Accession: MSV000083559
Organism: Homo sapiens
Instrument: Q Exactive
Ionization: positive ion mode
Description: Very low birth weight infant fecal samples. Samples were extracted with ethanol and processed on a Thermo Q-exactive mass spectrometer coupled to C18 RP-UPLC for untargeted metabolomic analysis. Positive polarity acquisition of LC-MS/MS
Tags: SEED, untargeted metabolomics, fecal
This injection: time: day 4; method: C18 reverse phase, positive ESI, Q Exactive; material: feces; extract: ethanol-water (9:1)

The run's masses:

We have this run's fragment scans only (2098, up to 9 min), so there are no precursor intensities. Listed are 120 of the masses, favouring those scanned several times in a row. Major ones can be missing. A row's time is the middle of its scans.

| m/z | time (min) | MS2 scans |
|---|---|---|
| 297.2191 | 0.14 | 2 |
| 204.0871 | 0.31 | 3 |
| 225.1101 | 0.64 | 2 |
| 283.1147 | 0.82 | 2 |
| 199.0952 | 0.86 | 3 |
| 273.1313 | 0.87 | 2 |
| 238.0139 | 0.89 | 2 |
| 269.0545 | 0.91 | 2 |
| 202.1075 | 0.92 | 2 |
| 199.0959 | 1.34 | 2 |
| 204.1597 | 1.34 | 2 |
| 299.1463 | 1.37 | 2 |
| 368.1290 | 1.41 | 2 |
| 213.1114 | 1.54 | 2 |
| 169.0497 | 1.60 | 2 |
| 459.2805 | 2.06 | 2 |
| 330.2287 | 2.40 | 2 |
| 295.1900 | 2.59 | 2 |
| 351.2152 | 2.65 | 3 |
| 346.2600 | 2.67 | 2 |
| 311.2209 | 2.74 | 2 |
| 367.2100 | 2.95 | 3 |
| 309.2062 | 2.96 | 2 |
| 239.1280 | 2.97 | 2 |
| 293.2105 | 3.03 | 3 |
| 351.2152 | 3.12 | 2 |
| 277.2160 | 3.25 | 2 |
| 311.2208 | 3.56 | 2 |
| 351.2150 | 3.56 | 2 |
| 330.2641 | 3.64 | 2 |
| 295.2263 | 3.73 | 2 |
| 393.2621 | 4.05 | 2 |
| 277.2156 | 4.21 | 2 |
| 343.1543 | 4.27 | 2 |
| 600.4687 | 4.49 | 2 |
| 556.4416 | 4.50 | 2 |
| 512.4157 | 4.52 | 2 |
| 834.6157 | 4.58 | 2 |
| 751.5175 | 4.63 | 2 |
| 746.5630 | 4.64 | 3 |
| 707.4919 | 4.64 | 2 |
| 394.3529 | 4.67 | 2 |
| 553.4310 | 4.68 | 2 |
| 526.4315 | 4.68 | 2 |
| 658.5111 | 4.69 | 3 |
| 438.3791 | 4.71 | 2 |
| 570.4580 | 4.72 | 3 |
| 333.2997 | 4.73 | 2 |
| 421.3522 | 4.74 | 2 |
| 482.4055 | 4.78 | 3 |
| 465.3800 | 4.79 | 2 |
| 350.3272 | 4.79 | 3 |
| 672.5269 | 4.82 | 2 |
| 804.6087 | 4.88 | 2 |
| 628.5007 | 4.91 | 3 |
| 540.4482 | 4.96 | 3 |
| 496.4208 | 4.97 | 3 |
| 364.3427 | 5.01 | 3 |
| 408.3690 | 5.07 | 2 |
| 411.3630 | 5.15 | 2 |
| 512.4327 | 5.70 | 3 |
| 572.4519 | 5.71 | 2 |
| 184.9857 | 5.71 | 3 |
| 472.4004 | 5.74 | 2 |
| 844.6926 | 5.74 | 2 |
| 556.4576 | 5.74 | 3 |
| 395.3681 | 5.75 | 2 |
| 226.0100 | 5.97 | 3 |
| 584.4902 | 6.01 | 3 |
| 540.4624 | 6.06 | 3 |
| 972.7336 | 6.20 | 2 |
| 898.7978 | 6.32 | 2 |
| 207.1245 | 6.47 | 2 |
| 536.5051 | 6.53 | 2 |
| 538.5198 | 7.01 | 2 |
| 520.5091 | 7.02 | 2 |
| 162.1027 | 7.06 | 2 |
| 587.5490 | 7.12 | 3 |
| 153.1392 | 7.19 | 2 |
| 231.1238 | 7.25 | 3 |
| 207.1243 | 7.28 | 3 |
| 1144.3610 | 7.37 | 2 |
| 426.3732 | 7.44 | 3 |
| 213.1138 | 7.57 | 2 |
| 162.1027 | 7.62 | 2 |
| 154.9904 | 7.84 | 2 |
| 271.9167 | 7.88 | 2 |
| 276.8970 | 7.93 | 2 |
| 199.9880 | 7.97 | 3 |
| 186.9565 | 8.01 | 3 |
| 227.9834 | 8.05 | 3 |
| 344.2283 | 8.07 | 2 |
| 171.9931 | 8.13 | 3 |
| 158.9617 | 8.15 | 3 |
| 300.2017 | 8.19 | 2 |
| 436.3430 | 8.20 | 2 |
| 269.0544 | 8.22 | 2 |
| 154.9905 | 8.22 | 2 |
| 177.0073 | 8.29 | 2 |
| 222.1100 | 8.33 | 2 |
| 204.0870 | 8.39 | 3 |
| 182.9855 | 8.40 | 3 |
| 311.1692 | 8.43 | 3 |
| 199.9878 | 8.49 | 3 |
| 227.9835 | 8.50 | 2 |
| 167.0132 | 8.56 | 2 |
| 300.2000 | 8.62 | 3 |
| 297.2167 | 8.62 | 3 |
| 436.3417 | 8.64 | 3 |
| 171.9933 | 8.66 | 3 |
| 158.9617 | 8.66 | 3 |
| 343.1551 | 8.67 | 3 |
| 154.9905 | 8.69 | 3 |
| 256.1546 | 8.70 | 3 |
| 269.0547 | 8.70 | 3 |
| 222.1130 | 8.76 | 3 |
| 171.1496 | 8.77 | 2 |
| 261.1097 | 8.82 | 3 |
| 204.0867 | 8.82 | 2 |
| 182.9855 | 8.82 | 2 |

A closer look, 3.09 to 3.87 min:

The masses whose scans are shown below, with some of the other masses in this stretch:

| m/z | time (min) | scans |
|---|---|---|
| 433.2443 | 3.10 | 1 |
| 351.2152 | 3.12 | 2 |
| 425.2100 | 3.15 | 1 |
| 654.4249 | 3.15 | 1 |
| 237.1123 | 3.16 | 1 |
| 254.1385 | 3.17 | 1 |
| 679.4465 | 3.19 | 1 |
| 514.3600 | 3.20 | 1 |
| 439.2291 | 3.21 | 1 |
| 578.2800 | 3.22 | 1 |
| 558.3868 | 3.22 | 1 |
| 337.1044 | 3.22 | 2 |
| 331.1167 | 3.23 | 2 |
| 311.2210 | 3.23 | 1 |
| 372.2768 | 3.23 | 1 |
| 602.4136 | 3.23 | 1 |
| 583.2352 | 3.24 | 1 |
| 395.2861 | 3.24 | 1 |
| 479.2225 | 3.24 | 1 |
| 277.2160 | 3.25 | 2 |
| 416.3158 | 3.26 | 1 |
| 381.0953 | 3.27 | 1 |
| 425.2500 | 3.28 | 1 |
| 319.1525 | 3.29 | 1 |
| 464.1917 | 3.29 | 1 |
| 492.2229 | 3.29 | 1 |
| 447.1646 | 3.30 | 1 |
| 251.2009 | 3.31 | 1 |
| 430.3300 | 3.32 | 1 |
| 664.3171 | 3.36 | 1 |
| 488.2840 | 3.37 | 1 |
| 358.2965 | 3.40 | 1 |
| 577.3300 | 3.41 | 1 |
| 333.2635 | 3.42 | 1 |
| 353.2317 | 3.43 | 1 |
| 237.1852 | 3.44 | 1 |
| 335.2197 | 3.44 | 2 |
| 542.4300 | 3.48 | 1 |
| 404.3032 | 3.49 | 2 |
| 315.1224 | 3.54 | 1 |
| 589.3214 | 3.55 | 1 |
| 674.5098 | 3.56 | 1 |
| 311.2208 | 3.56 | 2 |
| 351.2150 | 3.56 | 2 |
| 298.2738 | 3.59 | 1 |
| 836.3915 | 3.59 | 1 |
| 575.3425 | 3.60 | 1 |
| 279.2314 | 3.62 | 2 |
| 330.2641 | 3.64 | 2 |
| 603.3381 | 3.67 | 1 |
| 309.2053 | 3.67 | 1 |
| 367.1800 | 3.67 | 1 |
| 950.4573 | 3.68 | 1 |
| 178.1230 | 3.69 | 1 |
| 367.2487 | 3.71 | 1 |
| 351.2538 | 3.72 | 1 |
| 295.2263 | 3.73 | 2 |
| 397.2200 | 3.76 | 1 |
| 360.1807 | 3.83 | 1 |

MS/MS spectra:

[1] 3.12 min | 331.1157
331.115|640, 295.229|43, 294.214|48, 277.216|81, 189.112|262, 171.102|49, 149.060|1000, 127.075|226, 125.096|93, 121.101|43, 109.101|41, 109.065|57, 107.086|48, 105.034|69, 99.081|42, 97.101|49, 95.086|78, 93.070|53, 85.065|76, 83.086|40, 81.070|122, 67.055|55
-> Best ion formula, uncertain: C18H19O6+. A better scan would help confirm this.
Assigned peaks:
67.055 C5H7+
81.070 C6H9+
85.065 C5H9O+
93.070 C7H9+
95.086 C7H11+
97.101 C7H13+
99.081 C6H11O+
105.034 C7H5O+
107.086 C8H11+
109.065 C7H9O+
109.101 C8H13+
121.101 C9H13+
125.096 C8H13O+
127.075 C7H11O2+
149.060 C9H9O2+
331.115 C18H19O6+ (precursor)

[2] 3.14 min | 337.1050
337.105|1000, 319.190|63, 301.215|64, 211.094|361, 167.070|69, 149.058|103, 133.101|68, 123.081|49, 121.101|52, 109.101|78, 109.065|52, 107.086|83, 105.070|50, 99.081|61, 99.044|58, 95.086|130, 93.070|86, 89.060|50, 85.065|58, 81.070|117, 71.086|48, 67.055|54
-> Best ion formula, uncertain: C15H22KO6+. A better scan would help confirm this.
Assigned peaks:
67.055 C5H7+
71.086 C5H11+
81.070 C6H9+
85.065 C5H9O+
89.060 C4H9O2+
93.070 C7H9+
95.086 C7H11+
99.044 C5H7O2+
99.081 C6H11O+
105.070 C8H9+
107.086 C8H11+
109.065 C7H9O+
109.101 C8H13+
121.101 C9H13+
123.081 C8H11O+
133.101 C10H13+
167.070 C9H11O3+
337.105 C15H22KO6+ (precursor)

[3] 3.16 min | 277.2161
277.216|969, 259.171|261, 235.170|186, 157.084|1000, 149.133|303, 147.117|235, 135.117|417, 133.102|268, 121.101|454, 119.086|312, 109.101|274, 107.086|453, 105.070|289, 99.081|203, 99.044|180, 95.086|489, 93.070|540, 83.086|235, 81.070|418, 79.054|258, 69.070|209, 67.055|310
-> Composition C18H29O2+; not identified further. Likely class: Fatty Acyls.
Assigned peaks:
67.055 C5H7+
69.070 C5H9+
79.054 C6H7+
81.070 C6H9+
83.086 C6H11+
93.070 C7H9+
95.086 C7H11+
99.044 C5H7O2+
99.081 C6H11O+
105.070 C8H9+
107.086 C8H11+
109.101 C8H13+
119.086 C9H11+
121.101 C9H13+
133.102 C10H13+
135.117 C10H15+
147.117 C11H15+
149.133 C11H17+
235.170 C15H23O2+ loss of C3H6
277.216 C18H29O2+ (precursor)

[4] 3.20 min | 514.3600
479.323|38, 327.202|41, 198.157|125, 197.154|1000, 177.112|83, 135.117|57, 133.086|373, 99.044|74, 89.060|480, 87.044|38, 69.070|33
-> C24H52NO10+; most likely C24H48O10 as [M+NH4]+. No structure assigned. A better scan would help confirm this.
Assigned peaks:
89.060 C4H9O2+
99.044 C5H7O2+
133.086 C6H13O3+
135.117 C10H15+
177.112 C8H17O4+
197.154 C12H21O2+
327.202 C14H31O8+

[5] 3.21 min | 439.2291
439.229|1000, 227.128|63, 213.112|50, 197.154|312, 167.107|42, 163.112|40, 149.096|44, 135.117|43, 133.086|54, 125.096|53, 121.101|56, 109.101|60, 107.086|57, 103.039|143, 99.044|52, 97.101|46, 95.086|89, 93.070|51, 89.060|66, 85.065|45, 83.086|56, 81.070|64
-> C21H36NaO8+; most likely C21H36O8 as [M+Na]+. No structure assigned. A better scan would help confirm this.
Assigned peaks:
81.070 C6H9+
83.086 C6H11+
85.065 C5H9O+
89.060 C4H9O2+
93.070 C7H9+
95.086 C7H11+
97.101 C7H13+
99.044 C5H7O2+
103.039 C4H7O3+
107.086 C8H11+
109.101 C8H13+
121.101 C9H13+
125.096 C8H13O+
133.086 C6H13O3+
135.117 C10H15+
149.096 C10H13O+
163.112 C11H15O+
167.107 C10H15O2+
197.154 C12H21O2+
213.112 C11H17O4+
227.128 C12H19O4+
439.229 C21H36NaO8+ (precursor)

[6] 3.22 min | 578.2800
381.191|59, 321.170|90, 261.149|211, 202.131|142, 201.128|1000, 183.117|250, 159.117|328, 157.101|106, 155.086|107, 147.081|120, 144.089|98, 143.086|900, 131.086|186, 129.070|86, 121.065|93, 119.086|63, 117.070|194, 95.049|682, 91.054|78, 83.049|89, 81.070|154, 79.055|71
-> C26H44NO13+; most likely C26H40O13 as [M+NH4]+. No structure assigned.
Assigned peaks:
79.055 C6H7+
81.070 C6H9+
83.049 C5H7O+
91.054 C7H7+
95.049 C6H7O+
117.070 C9H9+
119.086 C9H11+
121.065 C8H9O+
129.070 C10H9+
131.086 C10H11+
143.086 C11H11+
147.081 C10H11O+
155.086 C12H11+
157.101 C12H13+
159.117 C12H15+
183.117 C14H15+
201.128 C14H17O+
261.149 C16H21O3+
321.170 C18H25O5+
381.191 C20H29O7+

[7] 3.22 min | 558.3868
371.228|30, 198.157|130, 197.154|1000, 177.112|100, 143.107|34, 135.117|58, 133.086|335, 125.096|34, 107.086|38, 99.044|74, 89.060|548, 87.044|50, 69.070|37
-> Small ions: 135.117 C10H15+, 89.060 C4H9O2+. No formula scored well. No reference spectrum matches.

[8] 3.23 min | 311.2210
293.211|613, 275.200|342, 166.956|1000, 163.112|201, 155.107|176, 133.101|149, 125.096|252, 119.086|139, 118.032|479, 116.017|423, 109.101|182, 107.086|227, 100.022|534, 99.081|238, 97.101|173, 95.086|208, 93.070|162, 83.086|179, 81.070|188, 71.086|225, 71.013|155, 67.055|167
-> Composition C18H31O4+; not identified further. A better scan would help confirm this.
Assigned peaks:
67.055 C5H7+
71.013 C3H3O2+
71.086 C5H11+
81.070 C6H9+
83.086 C6H11+
93.070 C7H9+
95.086 C7H11+
97.101 C7H13+
99.081 C6H11O+
107.086 C8H11+
109.101 C8H13+
119.086 C9H11+
125.096 C8H13O+
133.101 C10H13+
155.107 C9H15O2+
163.112 C11H15O+
275.200 C18H27O2+ loss of 2 H2O
293.211 C18H29O3+ loss of H2O

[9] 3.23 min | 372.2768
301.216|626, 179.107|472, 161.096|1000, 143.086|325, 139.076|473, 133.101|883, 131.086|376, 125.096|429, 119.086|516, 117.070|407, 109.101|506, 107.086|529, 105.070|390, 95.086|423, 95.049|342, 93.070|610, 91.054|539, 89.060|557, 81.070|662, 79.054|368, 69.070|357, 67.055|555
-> Best ion formula, uncertain: C20H38NO5+. A better scan would help confirm this.
Assigned peaks:
67.055 C5H7+
69.070 C5H9+
79.054 C6H7+
81.070 C6H9+
91.054 C7H7+
93.070 C7H9+
95.049 C6H7O+
95.086 C7H11+
105.070 C8H9+
107.086 C8H11+
109.101 C8H13+
117.070 C9H9+
119.086 C9H11+
125.096 C8H13O+
131.086 C10H11+
133.101 C10H13+
139.076 C8H11O2+
143.086 C11H11+
161.096 C11H13O+
179.107 C11H15O2+
301.216 C20H29O2+

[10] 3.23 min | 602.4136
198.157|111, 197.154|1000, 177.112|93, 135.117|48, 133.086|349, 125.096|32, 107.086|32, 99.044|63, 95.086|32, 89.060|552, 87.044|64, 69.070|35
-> Small ions: 89.060 C4H9O2+, 87.044 C4H7O2+. No formula scored well. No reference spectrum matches.

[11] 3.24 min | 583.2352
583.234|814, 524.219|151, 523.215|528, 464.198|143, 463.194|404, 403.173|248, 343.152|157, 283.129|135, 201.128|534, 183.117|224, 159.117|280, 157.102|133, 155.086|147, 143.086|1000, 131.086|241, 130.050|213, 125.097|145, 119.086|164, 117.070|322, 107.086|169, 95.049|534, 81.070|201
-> Elutes with scan 6, and the two masses fit one molecule, C26H40O13, as [M+NH4]+ there and [M+Na]+ here. The ion is then C26H40NaO13+.
Assigned peaks:
81.070 C6H9+
95.049 C6H7O+
107.086 C8H11+
117.070 C9H9+
119.086 C9H11+
125.097 C8H13O+
131.086 C10H11+
143.086 C11H11+
155.086 C12H11+
157.102 C12H13+
159.117 C12H15+
183.117 C14H15+
201.128 C14H17O+
283.129 C16H20NaO3+
343.152 C18H24NaO5+
403.173 C20H28NaO7+
523.215 C24H36NaO11+ loss of C2H4O2
583.234 C26H40NaO13+ (precursor)

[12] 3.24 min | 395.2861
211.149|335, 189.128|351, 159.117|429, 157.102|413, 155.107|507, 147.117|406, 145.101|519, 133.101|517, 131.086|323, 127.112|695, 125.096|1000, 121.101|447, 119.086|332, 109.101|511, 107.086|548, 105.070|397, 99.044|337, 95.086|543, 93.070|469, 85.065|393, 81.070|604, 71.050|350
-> Small ions: 159.117 C12H15+, 157.102 C12H13+, 147.117 C11H15+, 145.101 C11H13+, 133.101 C10H13+, 131.086 C10H11+, 121.101 C9H13+, 119.086 C9H11+, 109.101 C8H13+, 107.086 C8H11+, 105.070 C8H9+, 95.086 C7H11+, 93.070 C7H9+, 81.070 C6H9+. No formula scored well. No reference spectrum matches.

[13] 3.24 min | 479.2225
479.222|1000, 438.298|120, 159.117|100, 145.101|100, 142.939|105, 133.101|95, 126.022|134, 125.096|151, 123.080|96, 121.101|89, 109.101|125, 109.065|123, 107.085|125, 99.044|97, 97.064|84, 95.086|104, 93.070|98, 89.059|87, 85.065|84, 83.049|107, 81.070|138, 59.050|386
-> Small ions: 159.117 C12H15+, 145.101 C11H13+, 133.101 C10H13+, 109.101 C8H13+, 107.085 C8H11+, 95.086 C7H11+, 93.070 C7H9+, 89.059 C4H9O2+, 81.070 C6H9+, 59.050 C3H7O+. Formula candidates: C32H31O4+ 0.35; C20H35N2O11+ 0.13. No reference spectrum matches.

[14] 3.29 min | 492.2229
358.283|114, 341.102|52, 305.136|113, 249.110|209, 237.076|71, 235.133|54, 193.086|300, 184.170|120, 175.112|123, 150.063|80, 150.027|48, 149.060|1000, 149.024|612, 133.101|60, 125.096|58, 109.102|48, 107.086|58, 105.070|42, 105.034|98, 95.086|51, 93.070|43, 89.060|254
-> C25H34NO9+; most likely C25H30O9 as [M+NH4]+. No structure assigned.
Assigned peaks:
89.060 C4H9O2+
93.070 C7H9+
95.086 C7H11+
105.034 C7H5O+
105.070 C8H9+
107.086 C8H11+
109.102 C8H13+
125.096 C8H13O+
133.101 C10H13+
149.024 C8H5O3+
149.060 C9H9O2+
175.112 C12H15O+
184.170 C11H22NO+
193.086 C11H13O3+
235.133 C14H19O3+
237.076 C12H13O5+

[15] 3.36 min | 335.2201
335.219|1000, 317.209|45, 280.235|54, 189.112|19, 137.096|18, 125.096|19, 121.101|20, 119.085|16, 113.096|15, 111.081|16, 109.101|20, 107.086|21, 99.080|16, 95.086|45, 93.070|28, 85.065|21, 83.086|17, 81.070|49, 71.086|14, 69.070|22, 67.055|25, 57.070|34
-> Best ion formula, uncertain: C18H32NaO4+.
Assigned peaks:
57.070 C4H9+
67.055 C5H7+
69.070 C5H9+
71.086 C5H11+
81.070 C6H9+
83.086 C6H11+
85.065 C5H9O+
93.070 C7H9+
95.086 C7H11+
99.080 C6H11O+
107.086 C8H11+
109.101 C8H13+
111.081 C7H11O+
113.096 C7H13O+
119.085 C9H11+
121.101 C9H13+
125.096 C8H13O+
137.096 C9H13O+
189.112 C9H17O4+
317.209 C18H30NaO3+ loss of H2O
335.219 C18H32NaO4+ (precursor)

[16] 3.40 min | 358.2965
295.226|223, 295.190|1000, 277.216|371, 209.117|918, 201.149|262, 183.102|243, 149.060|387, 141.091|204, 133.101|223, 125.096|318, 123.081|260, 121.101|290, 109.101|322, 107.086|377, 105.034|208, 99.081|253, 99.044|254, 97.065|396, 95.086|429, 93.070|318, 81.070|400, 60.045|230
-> Best ion formula, uncertain: C20H40NO4+. A better scan would help confirm this.
Assigned peaks:
60.045 C2H6NO+
81.070 C6H9+
93.070 C7H9+
95.086 C7H11+
97.065 C6H9O+
99.044 C5H7O2+
99.081 C6H11O+
105.034 C7H5O+
107.086 C8H11+
109.101 C8H13+
121.101 C9H13+
123.081 C8H11O+
125.096 C8H13O+
133.101 C10H13+
141.091 C8H13O2+
149.060 C9H9O2+
183.102 C10H15O3+
201.149 C11H21O3+
277.216 C18H29O2+
295.226 C18H31O3+

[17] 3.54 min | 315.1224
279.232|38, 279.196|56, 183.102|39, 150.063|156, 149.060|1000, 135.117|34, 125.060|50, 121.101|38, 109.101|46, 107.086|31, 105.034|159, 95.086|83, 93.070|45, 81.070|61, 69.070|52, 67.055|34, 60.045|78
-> Tentatively Diethylene glycol dibenzoate, O=C(OCCOCCOC(=O)c1ccccc1)c1ccccc1 (C18H18O5, [M+H]+).
Candidates for C18H18O5 [M+H]+, with the chance of each:
Diethylene glycol dibenzoate, O=C(OCCOCCOC(=O)c1ccccc1)c1ccccc1 0.51
something else 0.49
Assigned peaks:
69.070 C5H9+
81.070 C6H9+
93.070 C7H9+
95.086 C7H11+
105.034 C7H5O+
109.101 C8H13+
125.060 C7H9O2+
149.060 C9H9O2+

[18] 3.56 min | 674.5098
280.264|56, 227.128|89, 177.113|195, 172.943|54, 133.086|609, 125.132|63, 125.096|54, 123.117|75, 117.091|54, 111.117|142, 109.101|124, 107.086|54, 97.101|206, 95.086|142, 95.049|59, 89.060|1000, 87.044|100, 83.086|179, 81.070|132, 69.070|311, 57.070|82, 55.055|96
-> [M+NH4]+ of C33H68O12; a weak lead is CCCCCCCCCCCOCCOCCOCCOCCOCCOCCOCCOCCOCCOCCOCCO or something close to it.
Assigned peaks:
55.055 C4H7+
57.070 C4H9+
69.070 C5H9+
81.070 C6H9+
83.086 C6H11+
87.044 C4H7O2+
89.060 C4H9O2+
95.049 C6H7O+
95.086 C7H11+
97.101 C7H13+
107.086 C8H11+
109.101 C8H13+
111.117 C8H15+
117.091 C6H13O2+
123.117 C9H15+
125.096 C8H13O+
125.132 C9H17+
133.086 C6H13O3+
177.113 C8H17O4+
227.128 C12H19O4+
280.264 C18H34NO+

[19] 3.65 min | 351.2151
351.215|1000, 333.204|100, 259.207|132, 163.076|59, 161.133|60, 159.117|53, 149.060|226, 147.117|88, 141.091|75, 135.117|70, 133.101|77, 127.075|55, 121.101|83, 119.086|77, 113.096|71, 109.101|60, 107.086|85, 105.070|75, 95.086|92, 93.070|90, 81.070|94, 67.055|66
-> Best ion formula, uncertain: C20H31O5+. A better scan would help confirm this.
Assigned peaks:
67.055 C5H7+
81.070 C6H9+
93.070 C7H9+
95.086 C7H11+
105.070 C8H9+
107.086 C8H11+
109.101 C8H13+
113.096 C7H13O+
119.086 C9H11+
121.101 C9H13+
127.075 C7H11O2+
133.101 C10H13+
135.117 C10H15+
141.091 C8H13O2+
147.117 C11H15+
149.060 C9H9O2+
159.117 C12H15+
161.133 C12H17+
163.076 C10H11O2+
259.207 C18H27O+ loss of C2H4O4
351.215 C20H31O5+ (precursor)

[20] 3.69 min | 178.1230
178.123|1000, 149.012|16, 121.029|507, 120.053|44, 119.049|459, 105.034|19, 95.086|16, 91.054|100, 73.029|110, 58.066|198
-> Composition C11H16NO+; not identified further.
Candidates for C11H16NO [M]+, with the chance of each:
trimethyl(phenacyl)azanium, C[N+](C)(C)CC(=O)c1ccccc1 0.38
(2-formylphenyl)methyl-trimethylazanium, C[N+](C)(C)Cc1ccccc1C=O 0.06
(3-formylphenyl)methyl-trimethylazanium, C[N+](C)(C)Cc1cccc(C=O)c1 0.05
something else 0.51
Assigned peaks:
58.066 C3H8N+
91.054 C7H7+ loss of C4H9NO
119.049 C8H7O+ loss of C3H9N
178.123 C11H16NO+ (precursor)

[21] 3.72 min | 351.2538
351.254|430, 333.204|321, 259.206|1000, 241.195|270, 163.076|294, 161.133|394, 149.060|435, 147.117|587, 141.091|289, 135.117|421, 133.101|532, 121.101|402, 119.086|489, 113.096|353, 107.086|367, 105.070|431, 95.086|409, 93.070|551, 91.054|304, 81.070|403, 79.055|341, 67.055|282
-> C21H35O4+; most likely C21H34O4 as [M+H]+. No structure assigned.
Assigned peaks:
67.055 C5H7+
79.055 C6H7+
81.070 C6H9+
91.054 C7H7+
93.070 C7H9+
95.086 C7H11+
105.070 C8H9+
107.086 C8H11+
113.096 C7H13O+
119.086 C9H11+
121.101 C9H13+
133.101 C10H13+
135.117 C10H15+
141.091 C8H13O2+
147.117 C11H15+
149.060 C9H9O2+
161.133 C12H17+
163.076 C10H11O2+
241.195 C18H25+
259.206 C18H27O+ loss of C3H8O3
351.254 C21H35O4+ (precursor)

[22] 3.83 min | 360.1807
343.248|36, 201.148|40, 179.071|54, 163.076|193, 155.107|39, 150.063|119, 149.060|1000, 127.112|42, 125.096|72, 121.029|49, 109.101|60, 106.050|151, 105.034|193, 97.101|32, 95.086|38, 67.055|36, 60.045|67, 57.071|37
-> Best ion formula, uncertain: C20H26NO5+.
Assigned peaks:
60.045 C2H6NO+
105.034 C7H5O+
106.050 C3H8NO3+
109.101 C8H13+
121.029 C7H5O2+
125.096 C8H13O+
127.112 C8H15O+
149.060 C9H9O2+
163.076 C10H11O2+
179.071 C10H11O3+
201.148 C11H21O3+

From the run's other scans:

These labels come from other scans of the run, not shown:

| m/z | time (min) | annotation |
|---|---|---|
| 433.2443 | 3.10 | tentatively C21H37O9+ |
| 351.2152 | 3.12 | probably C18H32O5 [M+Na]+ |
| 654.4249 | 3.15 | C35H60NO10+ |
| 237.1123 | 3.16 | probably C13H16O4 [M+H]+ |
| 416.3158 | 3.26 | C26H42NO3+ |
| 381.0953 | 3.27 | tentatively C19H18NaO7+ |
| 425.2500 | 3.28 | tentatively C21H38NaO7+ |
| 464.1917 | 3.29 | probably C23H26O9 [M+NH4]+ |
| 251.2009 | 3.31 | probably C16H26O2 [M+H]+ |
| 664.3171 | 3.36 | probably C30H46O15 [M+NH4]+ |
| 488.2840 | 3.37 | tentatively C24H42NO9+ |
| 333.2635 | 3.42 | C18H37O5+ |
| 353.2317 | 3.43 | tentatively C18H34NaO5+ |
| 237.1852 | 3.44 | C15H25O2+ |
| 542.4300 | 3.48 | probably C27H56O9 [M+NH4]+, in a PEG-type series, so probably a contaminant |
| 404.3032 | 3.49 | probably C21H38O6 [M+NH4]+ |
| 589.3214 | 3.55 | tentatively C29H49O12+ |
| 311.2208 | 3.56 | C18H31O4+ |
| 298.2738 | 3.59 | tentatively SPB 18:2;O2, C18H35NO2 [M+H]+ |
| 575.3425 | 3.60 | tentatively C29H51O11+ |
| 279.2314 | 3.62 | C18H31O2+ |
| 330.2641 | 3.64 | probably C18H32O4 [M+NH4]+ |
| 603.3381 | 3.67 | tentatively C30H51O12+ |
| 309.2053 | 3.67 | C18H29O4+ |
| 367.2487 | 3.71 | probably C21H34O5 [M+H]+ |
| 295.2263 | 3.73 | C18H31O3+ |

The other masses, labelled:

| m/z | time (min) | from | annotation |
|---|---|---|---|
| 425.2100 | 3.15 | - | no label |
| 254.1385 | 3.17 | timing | probably [M+NH4]+ of the molecule that gives 237.1123 (C13H16O4) |
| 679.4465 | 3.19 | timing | probably [2M+Na]+ of the molecule that gives 351.2152 (C18H32O5) |
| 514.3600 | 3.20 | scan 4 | probably C24H48O10 [M+NH4]+ |
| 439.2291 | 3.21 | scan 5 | probably C21H36O8 [M+Na]+ |
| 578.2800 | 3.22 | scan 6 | probably C26H40O13 [M+NH4]+ |
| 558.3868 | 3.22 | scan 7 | no label |
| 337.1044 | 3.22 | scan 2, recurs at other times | tentatively C15H22KO6+ (perhaps background, or a peak's tail) |
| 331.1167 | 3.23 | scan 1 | tentatively C18H19O6+ |
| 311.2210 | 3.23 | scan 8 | probably C18H31O4+ |
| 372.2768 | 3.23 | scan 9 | tentatively C20H38NO5+ |
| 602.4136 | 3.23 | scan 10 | no label |
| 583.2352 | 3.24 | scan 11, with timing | probably [M+Na]+ of the molecule that gives 578.2800 (C26H40O13) |
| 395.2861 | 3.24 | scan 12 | no label |
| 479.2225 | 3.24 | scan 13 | no label |
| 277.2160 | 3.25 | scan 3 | C18H29O2+ |
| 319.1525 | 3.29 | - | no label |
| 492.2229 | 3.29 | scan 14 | probably C25H30O9 [M+NH4]+ |
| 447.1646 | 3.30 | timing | probably [M+H]+ of the molecule that gives 464.1917 (C23H26O9) |
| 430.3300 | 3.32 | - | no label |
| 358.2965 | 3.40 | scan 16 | tentatively C20H40NO4+ |
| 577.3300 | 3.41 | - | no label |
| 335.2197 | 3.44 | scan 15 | tentatively C18H32NaO4+ |
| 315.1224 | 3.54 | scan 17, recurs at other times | tentatively Diethylene glycol dibenzoate, C18H18O5 [M+H]+, usually a lab contaminant (perhaps background, or a peak's tail) |
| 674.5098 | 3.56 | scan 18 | tentatively CCCCCCCCCCCOCCOCCOCCOCCOCCOCCOCCOCCOCCOCCOCCO or an isomer, C33H68O12 [M+NH4]+, usually a lab contaminant |
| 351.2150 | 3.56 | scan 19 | tentatively C20H31O5+ |
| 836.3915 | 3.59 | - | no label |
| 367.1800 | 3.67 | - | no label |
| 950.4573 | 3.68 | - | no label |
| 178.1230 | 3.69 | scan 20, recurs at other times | C11H16NO+ (perhaps background, or a peak's tail) |
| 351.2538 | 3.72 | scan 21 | probably C21H34O4 [M+H]+ |
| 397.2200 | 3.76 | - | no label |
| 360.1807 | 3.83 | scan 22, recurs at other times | tentatively C20H26NO5+ (perhaps background, or a peak's tail) |

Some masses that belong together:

- At 3.12 min, 2 masses probably come from one molecule, C18H32O5: 351.2152 [M+Na]+ and 679.4465 [2M+Na]+.
- At 3.16 min, 2 masses probably come from one molecule, C13H16O4: 237.1123 [M+H]+ and 254.1385 [M+NH4]+.
- At 3.22 min, 2 masses probably come from one molecule, C26H40O13: 578.2800 [M+NH4]+ and 583.2352 [M+Na]+.
- At 3.29 min, 2 masses probably come from one molecule, C23H26O9: 464.1917 [M+NH4]+ and 447.1646 [M+H]+.